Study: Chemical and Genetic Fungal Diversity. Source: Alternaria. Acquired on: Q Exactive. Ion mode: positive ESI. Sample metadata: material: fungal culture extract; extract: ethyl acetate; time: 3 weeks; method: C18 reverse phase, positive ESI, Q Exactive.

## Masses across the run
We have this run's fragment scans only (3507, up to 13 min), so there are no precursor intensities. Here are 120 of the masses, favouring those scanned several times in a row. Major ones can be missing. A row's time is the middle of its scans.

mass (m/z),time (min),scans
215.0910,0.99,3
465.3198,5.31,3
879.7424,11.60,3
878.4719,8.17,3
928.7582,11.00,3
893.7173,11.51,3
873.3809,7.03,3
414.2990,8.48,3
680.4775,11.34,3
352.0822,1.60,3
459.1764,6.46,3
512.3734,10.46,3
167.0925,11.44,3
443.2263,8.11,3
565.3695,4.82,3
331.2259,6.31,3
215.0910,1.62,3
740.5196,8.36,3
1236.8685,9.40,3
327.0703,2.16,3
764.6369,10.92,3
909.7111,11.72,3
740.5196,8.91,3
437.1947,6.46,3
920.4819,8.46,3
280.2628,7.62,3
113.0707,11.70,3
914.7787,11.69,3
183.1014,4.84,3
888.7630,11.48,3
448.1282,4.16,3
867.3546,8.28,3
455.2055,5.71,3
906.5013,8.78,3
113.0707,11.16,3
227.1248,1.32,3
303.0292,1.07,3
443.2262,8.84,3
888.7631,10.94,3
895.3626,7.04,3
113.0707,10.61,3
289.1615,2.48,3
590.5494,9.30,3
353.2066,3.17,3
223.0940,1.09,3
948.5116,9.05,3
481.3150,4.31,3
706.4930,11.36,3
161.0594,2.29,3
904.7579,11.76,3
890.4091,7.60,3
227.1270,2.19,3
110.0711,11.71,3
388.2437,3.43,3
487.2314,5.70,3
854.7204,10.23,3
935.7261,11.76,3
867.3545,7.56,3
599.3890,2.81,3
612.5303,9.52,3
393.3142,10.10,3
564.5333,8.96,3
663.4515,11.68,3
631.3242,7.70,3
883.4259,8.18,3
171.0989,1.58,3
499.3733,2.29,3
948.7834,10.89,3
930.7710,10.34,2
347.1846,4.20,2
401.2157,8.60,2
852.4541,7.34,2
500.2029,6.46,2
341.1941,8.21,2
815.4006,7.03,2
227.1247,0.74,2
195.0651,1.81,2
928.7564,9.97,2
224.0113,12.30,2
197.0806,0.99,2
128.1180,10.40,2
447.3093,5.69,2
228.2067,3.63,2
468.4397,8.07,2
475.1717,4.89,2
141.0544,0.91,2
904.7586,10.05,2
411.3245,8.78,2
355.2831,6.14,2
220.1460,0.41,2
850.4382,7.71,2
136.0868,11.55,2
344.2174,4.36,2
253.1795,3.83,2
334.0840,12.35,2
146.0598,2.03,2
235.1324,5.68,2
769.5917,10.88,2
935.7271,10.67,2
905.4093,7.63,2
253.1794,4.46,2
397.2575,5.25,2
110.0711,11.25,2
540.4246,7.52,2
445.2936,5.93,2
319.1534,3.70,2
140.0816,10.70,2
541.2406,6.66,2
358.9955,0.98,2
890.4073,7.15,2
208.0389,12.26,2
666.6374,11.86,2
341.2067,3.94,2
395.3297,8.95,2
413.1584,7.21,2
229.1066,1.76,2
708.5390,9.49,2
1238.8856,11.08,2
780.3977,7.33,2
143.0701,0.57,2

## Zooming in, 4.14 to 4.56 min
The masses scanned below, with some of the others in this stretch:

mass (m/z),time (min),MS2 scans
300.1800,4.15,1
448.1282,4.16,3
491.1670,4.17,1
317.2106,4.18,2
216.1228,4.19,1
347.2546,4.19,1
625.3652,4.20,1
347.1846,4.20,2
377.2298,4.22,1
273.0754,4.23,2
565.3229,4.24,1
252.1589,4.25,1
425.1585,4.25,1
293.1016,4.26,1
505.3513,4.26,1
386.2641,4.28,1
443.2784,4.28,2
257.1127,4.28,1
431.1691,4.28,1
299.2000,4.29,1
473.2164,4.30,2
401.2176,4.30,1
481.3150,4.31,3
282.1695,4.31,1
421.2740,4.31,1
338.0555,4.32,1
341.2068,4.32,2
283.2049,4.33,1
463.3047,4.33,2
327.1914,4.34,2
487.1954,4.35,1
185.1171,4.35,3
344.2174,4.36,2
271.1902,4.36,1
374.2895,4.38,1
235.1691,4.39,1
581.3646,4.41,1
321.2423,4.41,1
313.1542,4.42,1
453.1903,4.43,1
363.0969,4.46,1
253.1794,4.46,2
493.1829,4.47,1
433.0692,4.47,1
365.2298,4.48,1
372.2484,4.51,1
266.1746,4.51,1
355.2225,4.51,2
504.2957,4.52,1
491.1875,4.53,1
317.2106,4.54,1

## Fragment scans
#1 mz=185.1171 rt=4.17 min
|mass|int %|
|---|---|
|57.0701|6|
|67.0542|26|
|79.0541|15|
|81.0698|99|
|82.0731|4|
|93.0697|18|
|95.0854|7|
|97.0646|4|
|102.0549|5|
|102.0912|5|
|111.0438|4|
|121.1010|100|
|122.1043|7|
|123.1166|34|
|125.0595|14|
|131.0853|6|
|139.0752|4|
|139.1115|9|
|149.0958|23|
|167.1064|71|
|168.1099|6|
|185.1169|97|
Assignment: Likely formula C10H16O3 ([M+H]+, ion C10H17O3+). (p = 0.94).
Peaks:
  57.0701 C4H9+
  67.0542 C5H7+
  79.0541 C6H7+
  81.0698 C6H9+
  93.0697 C7H9+ loss of C3H8O3
  95.0854 C7H11+ loss of C3H6O3
  121.1010 C9H13+ loss of CH2O2 + H2O
  123.1166 C9H15+ loss of CH2O3
  125.0595 C7H9O2+ loss of C3H8O
  131.0853 C10H11+ loss of 3 H2O
  139.0752 C8H11O2+ loss of C2H6O
  139.1115 C9H15O+ loss of CH2O2
  149.0958 C10H13O+ loss of 2 H2O
  167.1064 C10H15O2+ loss of H2O
  185.1169 C10H17O3+ (precursor)

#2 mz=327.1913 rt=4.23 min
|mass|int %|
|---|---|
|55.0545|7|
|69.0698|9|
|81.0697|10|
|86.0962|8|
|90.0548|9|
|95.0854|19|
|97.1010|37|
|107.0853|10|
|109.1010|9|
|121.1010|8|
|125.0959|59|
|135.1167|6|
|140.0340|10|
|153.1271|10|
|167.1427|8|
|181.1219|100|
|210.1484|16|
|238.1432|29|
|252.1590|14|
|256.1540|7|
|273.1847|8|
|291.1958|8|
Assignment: Mass differences fit C2H5NO2 to 252.1590. Small ions: 167.1427 C11H19O+, 153.1271 C10H17O+, 140.0340 C6H6NO3+, 135.1167 C10H15+, 125.0959 C8H13O+, 121.1010 C9H13+, 109.1010 C8H13+, 107.0853 C8H11+, 97.1010 C7H13+, 95.0854 C7H11+, 90.0548 C3H8NO2+, 86.0962 C5H12N+, 81.0697 C6H9+, 69.0698 C5H9+, 55.0545 C4H7+. Tentative formulas, best first: C16H27N2O5+ 0.17.

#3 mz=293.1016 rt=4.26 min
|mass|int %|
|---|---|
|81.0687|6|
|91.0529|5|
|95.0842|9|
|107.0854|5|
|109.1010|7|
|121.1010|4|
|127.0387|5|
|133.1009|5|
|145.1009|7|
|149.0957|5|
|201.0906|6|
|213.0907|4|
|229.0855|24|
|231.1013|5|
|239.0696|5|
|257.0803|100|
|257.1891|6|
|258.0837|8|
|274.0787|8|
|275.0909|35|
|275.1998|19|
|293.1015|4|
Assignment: Formula C15H16O6, ion [M+H]+. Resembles Altenuene (COc1cc(O)c2c(c1)C1=CC(O)C(O)CC1(C)OC2=O) but not peak for peak; possibly an isomer. (Organoheterocyclic compounds / Benzopyrans).
Peaks:
  201.0906 C13H13O2+ loss of C2H4O4
  213.0907 C14H13O2+ loss of CH4O4
  229.0855 C14H13O3+ loss of CH2O2 + H2O
  231.1013 C14H15O3+ loss of CH2O3
  239.0696 C15H11O3+ loss of 3 H2O
  257.0803 C15H13O4+ loss of 2 H2O
  275.0909 C15H15O5+ loss of H2O
  293.1015 C15H17O6+ (precursor)

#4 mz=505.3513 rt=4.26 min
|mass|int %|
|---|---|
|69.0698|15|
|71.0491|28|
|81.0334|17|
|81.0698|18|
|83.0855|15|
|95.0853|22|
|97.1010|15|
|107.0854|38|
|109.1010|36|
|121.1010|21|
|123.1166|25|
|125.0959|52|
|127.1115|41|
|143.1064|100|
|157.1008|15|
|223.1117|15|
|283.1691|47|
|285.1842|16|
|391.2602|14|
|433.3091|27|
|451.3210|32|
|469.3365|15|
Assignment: Likely formula C30H48O6 ([M+H]+, ion C30H49O6+). (p = 0.86).
Peaks:
  69.0698 C5H9+
  71.0491 C4H7O+
  81.0334 C5H5O+
  81.0698 C6H9+
  83.0855 C6H11+
  95.0853 C7H11+
  97.1010 C7H13+
  107.0854 C8H11+
  109.1010 C8H13+
  121.1010 C9H13+
  123.1166 C9H15+
  125.0959 C8H13O+
  127.1115 C8H15O+
  143.1064 C8H15O2+
  157.1008 C12H13+
  223.1117 C16H15O+
  285.1842 C19H25O2+
  433.3091 C30H41O2+
  451.3210 C30H43O3+ loss of 3 H2O

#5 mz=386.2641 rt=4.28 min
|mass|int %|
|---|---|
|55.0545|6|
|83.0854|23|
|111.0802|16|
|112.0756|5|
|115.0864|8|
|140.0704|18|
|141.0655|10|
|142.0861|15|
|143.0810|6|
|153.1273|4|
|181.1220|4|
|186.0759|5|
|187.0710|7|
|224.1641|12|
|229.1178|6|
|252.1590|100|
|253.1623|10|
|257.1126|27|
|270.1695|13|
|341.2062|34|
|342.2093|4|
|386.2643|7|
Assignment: Composition C19H36N3O5+; not identified further. (p = 0.94).
Peaks:
  55.0545 C4H7+
  83.0854 C6H11+
  111.0802 C7H11O+
  112.0756 C6H10NO+
  115.0864 C5H11N2O+
  140.0704 C7H10NO2+
  141.0655 C6H9N2O2+
  142.0861 C7H12NO2+
  143.0810 C6H11N2O2+
  153.1273 C10H17O+
  186.0759 C8H12NO4+
  187.0710 C7H11N2O4+
  224.1641 C13H22NO2+
  229.1178 C10H17N2O4+
  252.1590 C14H22NO3+
  257.1126 C11H17N2O5+
  270.1695 C14H24NO4+
  341.2062 C17H29N2O5+ loss of C2H7N
  386.2643 C19H36N3O5+ (precursor)

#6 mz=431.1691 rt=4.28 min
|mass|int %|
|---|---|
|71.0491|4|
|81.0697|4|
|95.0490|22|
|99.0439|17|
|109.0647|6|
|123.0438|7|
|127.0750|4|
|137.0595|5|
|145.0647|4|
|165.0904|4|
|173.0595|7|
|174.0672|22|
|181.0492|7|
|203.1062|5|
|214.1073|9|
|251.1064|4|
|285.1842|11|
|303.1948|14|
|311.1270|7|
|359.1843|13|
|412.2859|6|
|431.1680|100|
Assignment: Best ion formula, uncertain: C23H27O8+. (p = 0.79).
Peaks:
  71.0491 C4H7O+
  81.0697 C6H9+
  95.0490 C6H7O+
  99.0439 C5H7O2+
  109.0647 C7H9O+
  123.0438 C7H7O2+
  127.0750 C7H11O2+
  137.0595 C8H9O2+
  145.0647 C10H9O+
  165.0904 C10H13O2+
  173.0595 C11H9O2+
  174.0672 C11H10O2+•
  181.0492 C9H9O4+
  203.1062 C13H15O2+
  251.1064 C17H15O2+
  285.1842 C19H25O2+
  311.1270 C19H19O4+
  359.1843 C21H27O5+ loss of C2O3
  431.1680 C23H27O8+ (precursor)

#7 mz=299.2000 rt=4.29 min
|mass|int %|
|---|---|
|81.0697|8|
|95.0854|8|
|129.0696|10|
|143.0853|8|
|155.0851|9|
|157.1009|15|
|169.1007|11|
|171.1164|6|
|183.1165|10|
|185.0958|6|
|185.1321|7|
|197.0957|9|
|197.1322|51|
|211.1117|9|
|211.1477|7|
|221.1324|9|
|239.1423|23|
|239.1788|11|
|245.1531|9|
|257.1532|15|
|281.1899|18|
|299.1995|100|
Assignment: Composition C20H27O2+; not identified further. (p = 1.00).
Peaks:
  81.0697 C6H9+
  95.0854 C7H11+
  129.0696 C10H9+
  143.0853 C11H11+
  155.0851 C12H11+
  157.1009 C12H13+
  169.1007 C13H13+
  171.1164 C13H15+
  183.1165 C14H15+
  185.0958 C13H13O+
  185.1321 C14H17+
  197.0957 C14H13O+
  197.1322 C15H17+
  211.1117 C15H15O+ loss of C5H12O
  211.1477 C16H19+ loss of C4H8O2
  221.1324 C17H17+
  239.1423 C17H19O+ loss of C3H8O
  239.1788 C18H23+ loss of C2H4O2
  245.1531 C16H21O2+ loss of C4H6
  257.1532 C17H21O2+ loss of C3H6
  281.1899 C20H25O+ loss of H2O
  299.1995 C20H27O2+ (precursor)

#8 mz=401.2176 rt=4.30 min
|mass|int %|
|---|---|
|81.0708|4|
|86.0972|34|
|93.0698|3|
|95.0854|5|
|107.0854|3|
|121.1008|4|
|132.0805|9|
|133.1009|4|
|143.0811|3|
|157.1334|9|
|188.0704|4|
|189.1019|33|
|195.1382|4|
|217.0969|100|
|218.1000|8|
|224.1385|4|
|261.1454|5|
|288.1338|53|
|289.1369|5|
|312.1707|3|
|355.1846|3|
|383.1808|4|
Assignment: Tentatively CC(C)CC1NC(=O)C(C)NC(=O)CNC(=O)C(=Cc2ccccc2)N(C)C1=O or a related isomer (C21H28N4O4, [M+H]+). (p = 0.51). Likely class: Carboxylic acids and derivatives.
Chance of each structure for C21H28N4O4 [M+H]+:
  CC(C)CC1NC(=O)C(C)NC(=O)CNC(=O)C(=Cc2ccccc2)N(C)C1=O, p=22%
  CCC(C)C1NC(=O)C(C)NC(=O)CNC(=O)C(=Cc2ccccc2)N(C)C1=O (in silico), p=3%
  none of these, p=75%
Peaks:
  86.0972 C5H12N+
  95.0854 C7H11+
  132.0805 C9H10N+
  157.1334 C8H17N2O+
  189.1019 C11H13N2O+
  217.0969 C12H13N2O2+
  224.1385 C11H18N3O2+
  288.1338 C15H18N3O3+

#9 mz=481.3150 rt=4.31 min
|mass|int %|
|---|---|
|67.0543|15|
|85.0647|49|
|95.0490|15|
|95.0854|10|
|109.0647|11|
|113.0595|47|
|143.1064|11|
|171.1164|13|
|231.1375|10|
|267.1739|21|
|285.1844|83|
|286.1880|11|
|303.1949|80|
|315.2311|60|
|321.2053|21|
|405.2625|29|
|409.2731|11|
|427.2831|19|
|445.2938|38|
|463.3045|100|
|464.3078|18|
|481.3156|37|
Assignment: Composition C27H45O7+; not identified further. (p = 1.00). Likely class: Steroids and steroid derivatives.
Peaks:
  67.0543 C5H7+
  85.0647 C5H9O+
  95.0490 C6H7O+
  95.0854 C7H11+
  109.0647 C7H9O+
  113.0595 C6H9O2+
  143.1064 C8H15O2+
  171.1164 C13H15+
  231.1375 C15H19O2+
  303.1949 C19H27O3+
  315.2311 C21H31O2+
  321.2053 C19H29O4+
  405.2625 C24H37O5+ loss of C3H8O2
  409.2731 C27H37O3+
  427.2831 C27H39O4+ loss of 3 H2O
  445.2938 C27H41O5+ loss of 2 H2O
  463.3045 C27H43O6+ loss of H2O
  481.3156 C27H45O7+ (precursor)

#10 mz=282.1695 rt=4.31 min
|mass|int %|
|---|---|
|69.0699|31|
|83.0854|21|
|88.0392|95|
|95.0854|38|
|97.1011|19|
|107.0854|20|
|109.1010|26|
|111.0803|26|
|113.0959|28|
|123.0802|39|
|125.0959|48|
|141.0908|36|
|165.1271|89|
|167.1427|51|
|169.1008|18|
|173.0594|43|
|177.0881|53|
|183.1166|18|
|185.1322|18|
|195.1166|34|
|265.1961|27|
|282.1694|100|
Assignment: Composition C15H24NO4+; not identified further. (p = 0.91).
Peaks:
  69.0699 C5H9+
  83.0854 C6H11+
  88.0392 C3H6NO2+
  95.0854 C7H11+
  97.1011 C7H13+
  107.0854 C8H11+
  109.1010 C8H13+
  111.0803 C7H11O+
  113.0959 C7H13O+
  123.0802 C8H11O+
  125.0959 C8H13O+
  141.0908 C8H13O2+
  165.1271 C11H17O+
  167.1427 C11H19O+
  169.1008 C13H13+
  183.1166 C14H15+
  185.1322 C14H17+
  282.1694 C15H24NO4+ (precursor)

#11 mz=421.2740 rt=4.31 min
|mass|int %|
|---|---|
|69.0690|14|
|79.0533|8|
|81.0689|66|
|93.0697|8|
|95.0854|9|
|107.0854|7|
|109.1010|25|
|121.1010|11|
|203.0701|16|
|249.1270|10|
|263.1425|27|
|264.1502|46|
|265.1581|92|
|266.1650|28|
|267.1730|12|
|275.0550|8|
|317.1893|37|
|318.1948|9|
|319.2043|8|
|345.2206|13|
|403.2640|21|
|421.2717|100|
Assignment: Mass differences fit H2O to 403.2640. Small ions: 121.1010 C9H13+, 109.1010 C8H13+, 107.0854 C8H11+, 95.0854 C7H11+, 93.0697 C7H9+.

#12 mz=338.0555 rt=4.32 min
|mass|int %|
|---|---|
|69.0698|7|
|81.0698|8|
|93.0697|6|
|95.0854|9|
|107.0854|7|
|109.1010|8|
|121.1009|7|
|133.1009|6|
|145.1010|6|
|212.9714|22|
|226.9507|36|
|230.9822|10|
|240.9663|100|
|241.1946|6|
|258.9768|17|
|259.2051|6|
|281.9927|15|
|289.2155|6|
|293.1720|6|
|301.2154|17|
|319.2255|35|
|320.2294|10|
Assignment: Reads as inorganic or metal-containing ion. This scan alone may not settle the call. (p = 0.78)

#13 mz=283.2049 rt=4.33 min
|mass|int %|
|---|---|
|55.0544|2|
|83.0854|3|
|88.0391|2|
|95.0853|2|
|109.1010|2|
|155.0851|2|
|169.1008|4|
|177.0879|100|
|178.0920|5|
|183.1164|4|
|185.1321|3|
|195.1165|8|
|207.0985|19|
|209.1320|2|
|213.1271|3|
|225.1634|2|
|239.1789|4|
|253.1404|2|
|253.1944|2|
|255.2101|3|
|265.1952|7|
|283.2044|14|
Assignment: Best ion formula, uncertain: C20H27O+. Much of the strong signal is not assigned to this ion.

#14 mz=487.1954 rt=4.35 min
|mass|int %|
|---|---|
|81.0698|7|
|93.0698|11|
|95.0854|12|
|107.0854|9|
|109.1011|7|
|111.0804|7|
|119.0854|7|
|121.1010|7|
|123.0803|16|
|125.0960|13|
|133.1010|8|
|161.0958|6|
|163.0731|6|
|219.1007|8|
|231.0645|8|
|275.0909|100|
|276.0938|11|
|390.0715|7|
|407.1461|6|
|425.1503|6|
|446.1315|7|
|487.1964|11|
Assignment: Best ion formula, uncertain: C26H31O9+. (p = 0.79).
Peaks:
  81.0698 C6H9+
  93.0698 C7H9+
  95.0854 C7H11+
  107.0854 C8H11+
  109.1011 C8H13+
  111.0804 C7H11O+
  119.0854 C9H11+
  121.1010 C9H13+
  123.0803 C8H11O+
  125.0960 C8H13O+
  133.1010 C10H13+
  161.0958 C11H13O+
  219.1007 C13H15O3+
  231.0645 C13H11O4+
  275.0909 C15H15O5+
  487.1964 C26H31O9+ (precursor)

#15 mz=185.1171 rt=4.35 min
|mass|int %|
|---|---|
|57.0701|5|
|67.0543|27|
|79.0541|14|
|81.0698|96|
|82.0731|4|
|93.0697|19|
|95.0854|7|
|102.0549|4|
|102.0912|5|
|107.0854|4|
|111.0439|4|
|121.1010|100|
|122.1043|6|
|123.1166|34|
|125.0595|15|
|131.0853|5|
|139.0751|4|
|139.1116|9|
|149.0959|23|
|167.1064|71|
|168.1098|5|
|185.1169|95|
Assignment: Likely formula C10H16O3 ([M+H]+, ion C10H17O3+). (p = 0.94).
Peaks:
  57.0701 C4H9+
  67.0543 C5H7+
  79.0541 C6H7+
  81.0698 C6H9+
  93.0697 C7H9+ loss of C3H8O3
  95.0854 C7H11+ loss of C3H6O3
  121.1010 C9H13+ loss of CH2O2 + H2O
  123.1166 C9H15+ loss of CH2O3
  125.0595 C7H9O2+ loss of C3H8O
  131.0853 C10H11+ loss of 3 H2O
  139.0751 C8H11O2+ loss of C2H6O
  139.1116 C9H15O+ loss of CH2O2
  149.0959 C10H13O+ loss of 2 H2O
  167.1064 C10H15O2+ loss of H2O
  185.1169 C10H17O3+ (precursor)

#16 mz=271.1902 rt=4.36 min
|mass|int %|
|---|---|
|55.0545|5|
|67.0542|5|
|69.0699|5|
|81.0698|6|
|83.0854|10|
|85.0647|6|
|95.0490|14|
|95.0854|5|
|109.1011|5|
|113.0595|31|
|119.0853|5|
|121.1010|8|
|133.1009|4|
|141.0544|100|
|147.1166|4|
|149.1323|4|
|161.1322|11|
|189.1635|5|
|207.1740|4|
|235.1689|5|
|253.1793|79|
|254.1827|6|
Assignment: Likely formula C15H26O4 ([M+H]+, ion C15H27O4+). (p = 0.84).
Peaks:
  55.0545 C4H7+
  67.0542 C5H7+
  69.0699 C5H9+
  81.0698 C6H9+
  83.0854 C6H11+
  85.0647 C5H9O+
  95.0490 C6H7O+
  95.0854 C7H11+
  109.1011 C8H13+
  113.0595 C6H9O2+
  119.0853 C9H11+
  121.1010 C9H13+
  141.0544 C7H9O3+
  149.1323 C11H17+
  161.1322 C12H17+
  189.1635 C14H21+
  207.1740 C14H23O+ loss of CH2O2 + H2O
  235.1689 C15H23O2+ loss of 2 H2O
  253.1793 C15H25O3+ loss of H2O

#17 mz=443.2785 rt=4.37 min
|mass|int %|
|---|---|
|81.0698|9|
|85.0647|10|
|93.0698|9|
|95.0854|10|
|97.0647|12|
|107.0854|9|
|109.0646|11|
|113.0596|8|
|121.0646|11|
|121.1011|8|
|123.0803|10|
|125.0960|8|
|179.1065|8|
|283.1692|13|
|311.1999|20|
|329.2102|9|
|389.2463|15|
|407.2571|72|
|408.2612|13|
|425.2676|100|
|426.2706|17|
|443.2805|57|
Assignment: Composition C27H39O5+; not identified further. (p = 1.00).
Peaks:
  81.0698 C6H9+
  85.0647 C5H9O+
  93.0698 C7H9+
  95.0854 C7H11+
  97.0647 C6H9O+
  107.0854 C8H11+
  109.0646 C7H9O+
  113.0596 C6H9O2+
  121.0646 C8H9O+
  121.1011 C9H13+
  123.0803 C8H11O+
  125.0960 C8H13O+
  179.1065 C11H15O2+
  283.1692 C19H23O2+
  311.1999 C21H27O2+
  329.2102 C21H29O3+
  389.2463 C27H33O2+ loss of 3 H2O
  407.2571 C27H35O3+ loss of 2 H2O
  425.2676 C27H37O4+ loss of H2O
  443.2805 C27H39O5+ (precursor)

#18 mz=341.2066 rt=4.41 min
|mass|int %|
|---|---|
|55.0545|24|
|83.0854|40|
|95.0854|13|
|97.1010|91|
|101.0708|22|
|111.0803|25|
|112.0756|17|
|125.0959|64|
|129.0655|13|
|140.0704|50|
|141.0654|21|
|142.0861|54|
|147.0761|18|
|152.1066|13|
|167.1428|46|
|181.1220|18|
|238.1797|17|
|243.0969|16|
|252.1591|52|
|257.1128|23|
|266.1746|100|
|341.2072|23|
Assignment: Best ion formula, uncertain: C17H29N2O5+. This ion alone may not settle the call. (p = 0.55).
Peaks:
  55.0545 C4H7+
  83.0854 C6H11+
  95.0854 C7H11+
  97.1010 C7H13+
  101.0708 C4H9N2O+
  111.0803 C7H11O+
  112.0756 C6H10NO+
  125.0959 C8H13O+
  129.0655 C5H9N2O2+
  140.0704 C7H10NO2+
  141.0654 C6H9N2O2+
  142.0861 C7H12NO2+
  147.0761 C5H11N2O3+
  152.1066 C9H14NO+
  167.1428 C11H19O+
  181.1220 C11H17O2+
  238.1797 C14H24NO2+
  243.0969 C10H15N2O5+ loss of C7H14
  252.1591 C14H22NO3+ loss of C3H7NO2
  257.1128 C11H17N2O5+ loss of C6H12
  266.1746 C15H24NO3+ loss of C2H5NO2
  341.2072 C17H29N2O5+ (precursor)

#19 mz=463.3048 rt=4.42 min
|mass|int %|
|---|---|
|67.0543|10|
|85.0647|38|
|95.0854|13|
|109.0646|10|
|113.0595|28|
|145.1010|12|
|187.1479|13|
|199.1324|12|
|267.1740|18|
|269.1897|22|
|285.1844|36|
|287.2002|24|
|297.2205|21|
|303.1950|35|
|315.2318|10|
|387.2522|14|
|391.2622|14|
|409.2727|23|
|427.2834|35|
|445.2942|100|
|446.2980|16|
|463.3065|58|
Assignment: Composition C27H43O6+; not identified further. (p = 1.00). Likely class: Steroids and steroid derivatives.
Peaks:
  67.0543 C5H7+
  85.0647 C5H9O+
  95.0854 C7H11+
  109.0646 C7H9O+
  113.0595 C6H9O2+
  145.1010 C11H13+
  187.1479 C14H19+
  199.1324 C11H19O3+
  269.1897 C19H25O+
  285.1844 C19H25O2+
  287.2002 C19H27O2+
  297.2205 C21H29O+
  303.1950 C19H27O3+
  315.2318 C21H31O2+
  387.2522 C24H35O4+ loss of C3H8O2
  391.2622 C27H35O2+
  409.2727 C27H37O3+ loss of 3 H2O
  427.2834 C27H39O4+ loss of 2 H2O
  445.2942 C27H41O5+ loss of H2O
  463.3065 C27H43O6+ (precursor)

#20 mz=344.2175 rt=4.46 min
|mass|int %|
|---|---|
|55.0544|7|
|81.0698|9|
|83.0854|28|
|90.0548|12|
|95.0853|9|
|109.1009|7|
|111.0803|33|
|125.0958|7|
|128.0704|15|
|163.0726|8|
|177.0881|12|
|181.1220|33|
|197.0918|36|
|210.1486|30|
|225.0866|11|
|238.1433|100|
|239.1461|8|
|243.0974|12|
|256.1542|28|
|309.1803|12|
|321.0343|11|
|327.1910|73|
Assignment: Likely formula C16H26N2O5 ([M+NH4]+, ion C16H30N3O5+). (p = 0.85).
Peaks:
  55.0544 C4H7+
  81.0698 C6H9+
  83.0854 C6H11+
  90.0548 C3H8NO2+
  95.0853 C7H11+
  109.1009 C8H13+
  111.0803 C7H11O+
  125.0958 C8H13O+
  128.0704 C6H10NO2+
  181.1220 C11H17O2+
  197.0918 C9H13N2O3+
  210.1486 C12H20NO2+
  238.1433 C13H20NO3+
  243.0974 C10H15N2O5+
  256.1542 C13H22NO4+ loss of C3H8N2O
  309.1803 C16H25N2O4+ loss of H2O + NH3
  327.1910 C16H27N2O5+ loss of NH3

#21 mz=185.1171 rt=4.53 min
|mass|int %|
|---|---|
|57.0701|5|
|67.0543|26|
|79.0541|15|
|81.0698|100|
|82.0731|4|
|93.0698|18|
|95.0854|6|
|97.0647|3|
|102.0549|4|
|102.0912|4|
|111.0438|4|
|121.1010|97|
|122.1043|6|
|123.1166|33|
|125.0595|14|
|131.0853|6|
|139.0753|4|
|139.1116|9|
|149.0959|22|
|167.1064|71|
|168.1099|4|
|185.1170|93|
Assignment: Likely formula C10H16O3 ([M+H]+, ion C10H17O3+). (p = 0.94).
Peaks:
  57.0701 C4H9+
  67.0543 C5H7+
  79.0541 C6H7+
  81.0698 C6H9+
  93.0698 C7H9+ loss of C3H8O3
  95.0854 C7H11+ loss of C3H6O3
  121.1010 C9H13+ loss of CH2O2 + H2O
  123.1166 C9H15+ loss of CH2O3
  125.0595 C7H9O2+ loss of C3H8O
  131.0853 C10H11+ loss of 3 H2O
  139.1116 C9H15O+ loss of CH2O2
  149.0959 C10H13O+ loss of 2 H2O
  167.1064 C10H15O2+ loss of H2O
  185.1170 C10H17O3+ (precursor)

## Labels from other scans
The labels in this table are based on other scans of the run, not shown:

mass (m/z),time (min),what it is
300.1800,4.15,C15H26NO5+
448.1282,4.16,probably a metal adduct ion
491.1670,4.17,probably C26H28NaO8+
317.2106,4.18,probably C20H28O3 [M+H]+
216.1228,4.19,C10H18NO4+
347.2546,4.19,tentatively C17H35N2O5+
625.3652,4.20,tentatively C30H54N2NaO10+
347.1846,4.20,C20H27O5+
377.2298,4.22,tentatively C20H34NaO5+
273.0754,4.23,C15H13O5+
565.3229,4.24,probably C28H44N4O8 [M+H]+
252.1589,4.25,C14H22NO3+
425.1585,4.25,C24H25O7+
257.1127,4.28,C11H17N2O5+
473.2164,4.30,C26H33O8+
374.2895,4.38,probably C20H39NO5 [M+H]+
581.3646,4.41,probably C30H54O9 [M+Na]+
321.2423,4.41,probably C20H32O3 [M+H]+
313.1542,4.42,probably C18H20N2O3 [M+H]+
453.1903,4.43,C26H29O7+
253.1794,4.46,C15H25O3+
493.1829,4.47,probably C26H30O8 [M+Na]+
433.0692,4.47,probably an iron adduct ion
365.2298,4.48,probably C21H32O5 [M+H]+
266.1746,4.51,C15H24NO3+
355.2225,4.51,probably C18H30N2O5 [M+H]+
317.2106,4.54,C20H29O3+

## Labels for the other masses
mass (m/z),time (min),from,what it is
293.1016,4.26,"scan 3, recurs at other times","tentatively Altenuene or an isomer, C15H16O6 [M+H]+ (perhaps background, or a peak's tail)"
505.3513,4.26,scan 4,probably C30H48O6 [M+H]+
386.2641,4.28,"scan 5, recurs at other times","C19H36N3O5+ (perhaps background, or a peak's tail)"
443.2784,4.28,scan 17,C27H39O5+
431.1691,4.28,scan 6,tentatively C23H27O8+
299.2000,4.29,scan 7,C20H27O2+
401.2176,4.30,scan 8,"tentatively CC(C)CC1NC(=O)C(C)NC(=O)CNC(=O)C(=Cc2ccccc2)N(C)C1=O or an isomer, C21H28N4O4 [M+H]+"
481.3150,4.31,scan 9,C27H45O7+
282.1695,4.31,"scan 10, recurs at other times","C15H24NO4+ (perhaps background, or a peak's tail)"
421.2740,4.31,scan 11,unassigned
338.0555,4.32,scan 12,probably an inorganic or metal-containing ion
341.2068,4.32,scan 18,tentatively C17H29N2O5+
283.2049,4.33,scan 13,tentatively C20H27O+ (the spectrum may be mixed)
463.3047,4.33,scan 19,C27H43O6+
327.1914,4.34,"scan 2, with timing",probably [M+H]+ of the molecule that gives 344.2174 (C16H26N2O5)
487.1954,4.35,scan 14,tentatively C26H31O9+
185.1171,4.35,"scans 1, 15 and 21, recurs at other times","probably C10H16O3 [M+H]+ (perhaps background, or a peak's tail)"
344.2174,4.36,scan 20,probably C16H26N2O5 [M+NH4]+
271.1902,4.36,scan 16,probably C15H26O4 [M+H]+
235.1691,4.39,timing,probably [M+H-2H2O]+ of the molecule that gives 271.1902 (C15H26O4)
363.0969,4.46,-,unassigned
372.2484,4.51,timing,probably [M+NH4]+ of the molecule that gives 355.2225 (C18H30N2O5)
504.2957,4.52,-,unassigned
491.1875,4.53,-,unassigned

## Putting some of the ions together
- At 4.36 min, 2 masses probably come from one molecule, C16H26N2O5: 344.2174 [M+NH4]+ and 327.1914 [M+H]+.
- At 4.36 min, 2 masses probably come from one molecule, C15H26O4: 271.1902 [M+H]+ and 235.1691 [M+H-2H2O]+.
- At 4.51 min, 2 masses probably come from one molecule, C18H30N2O5: 355.2225 [M+H]+ and 372.2484 [M+NH4]+.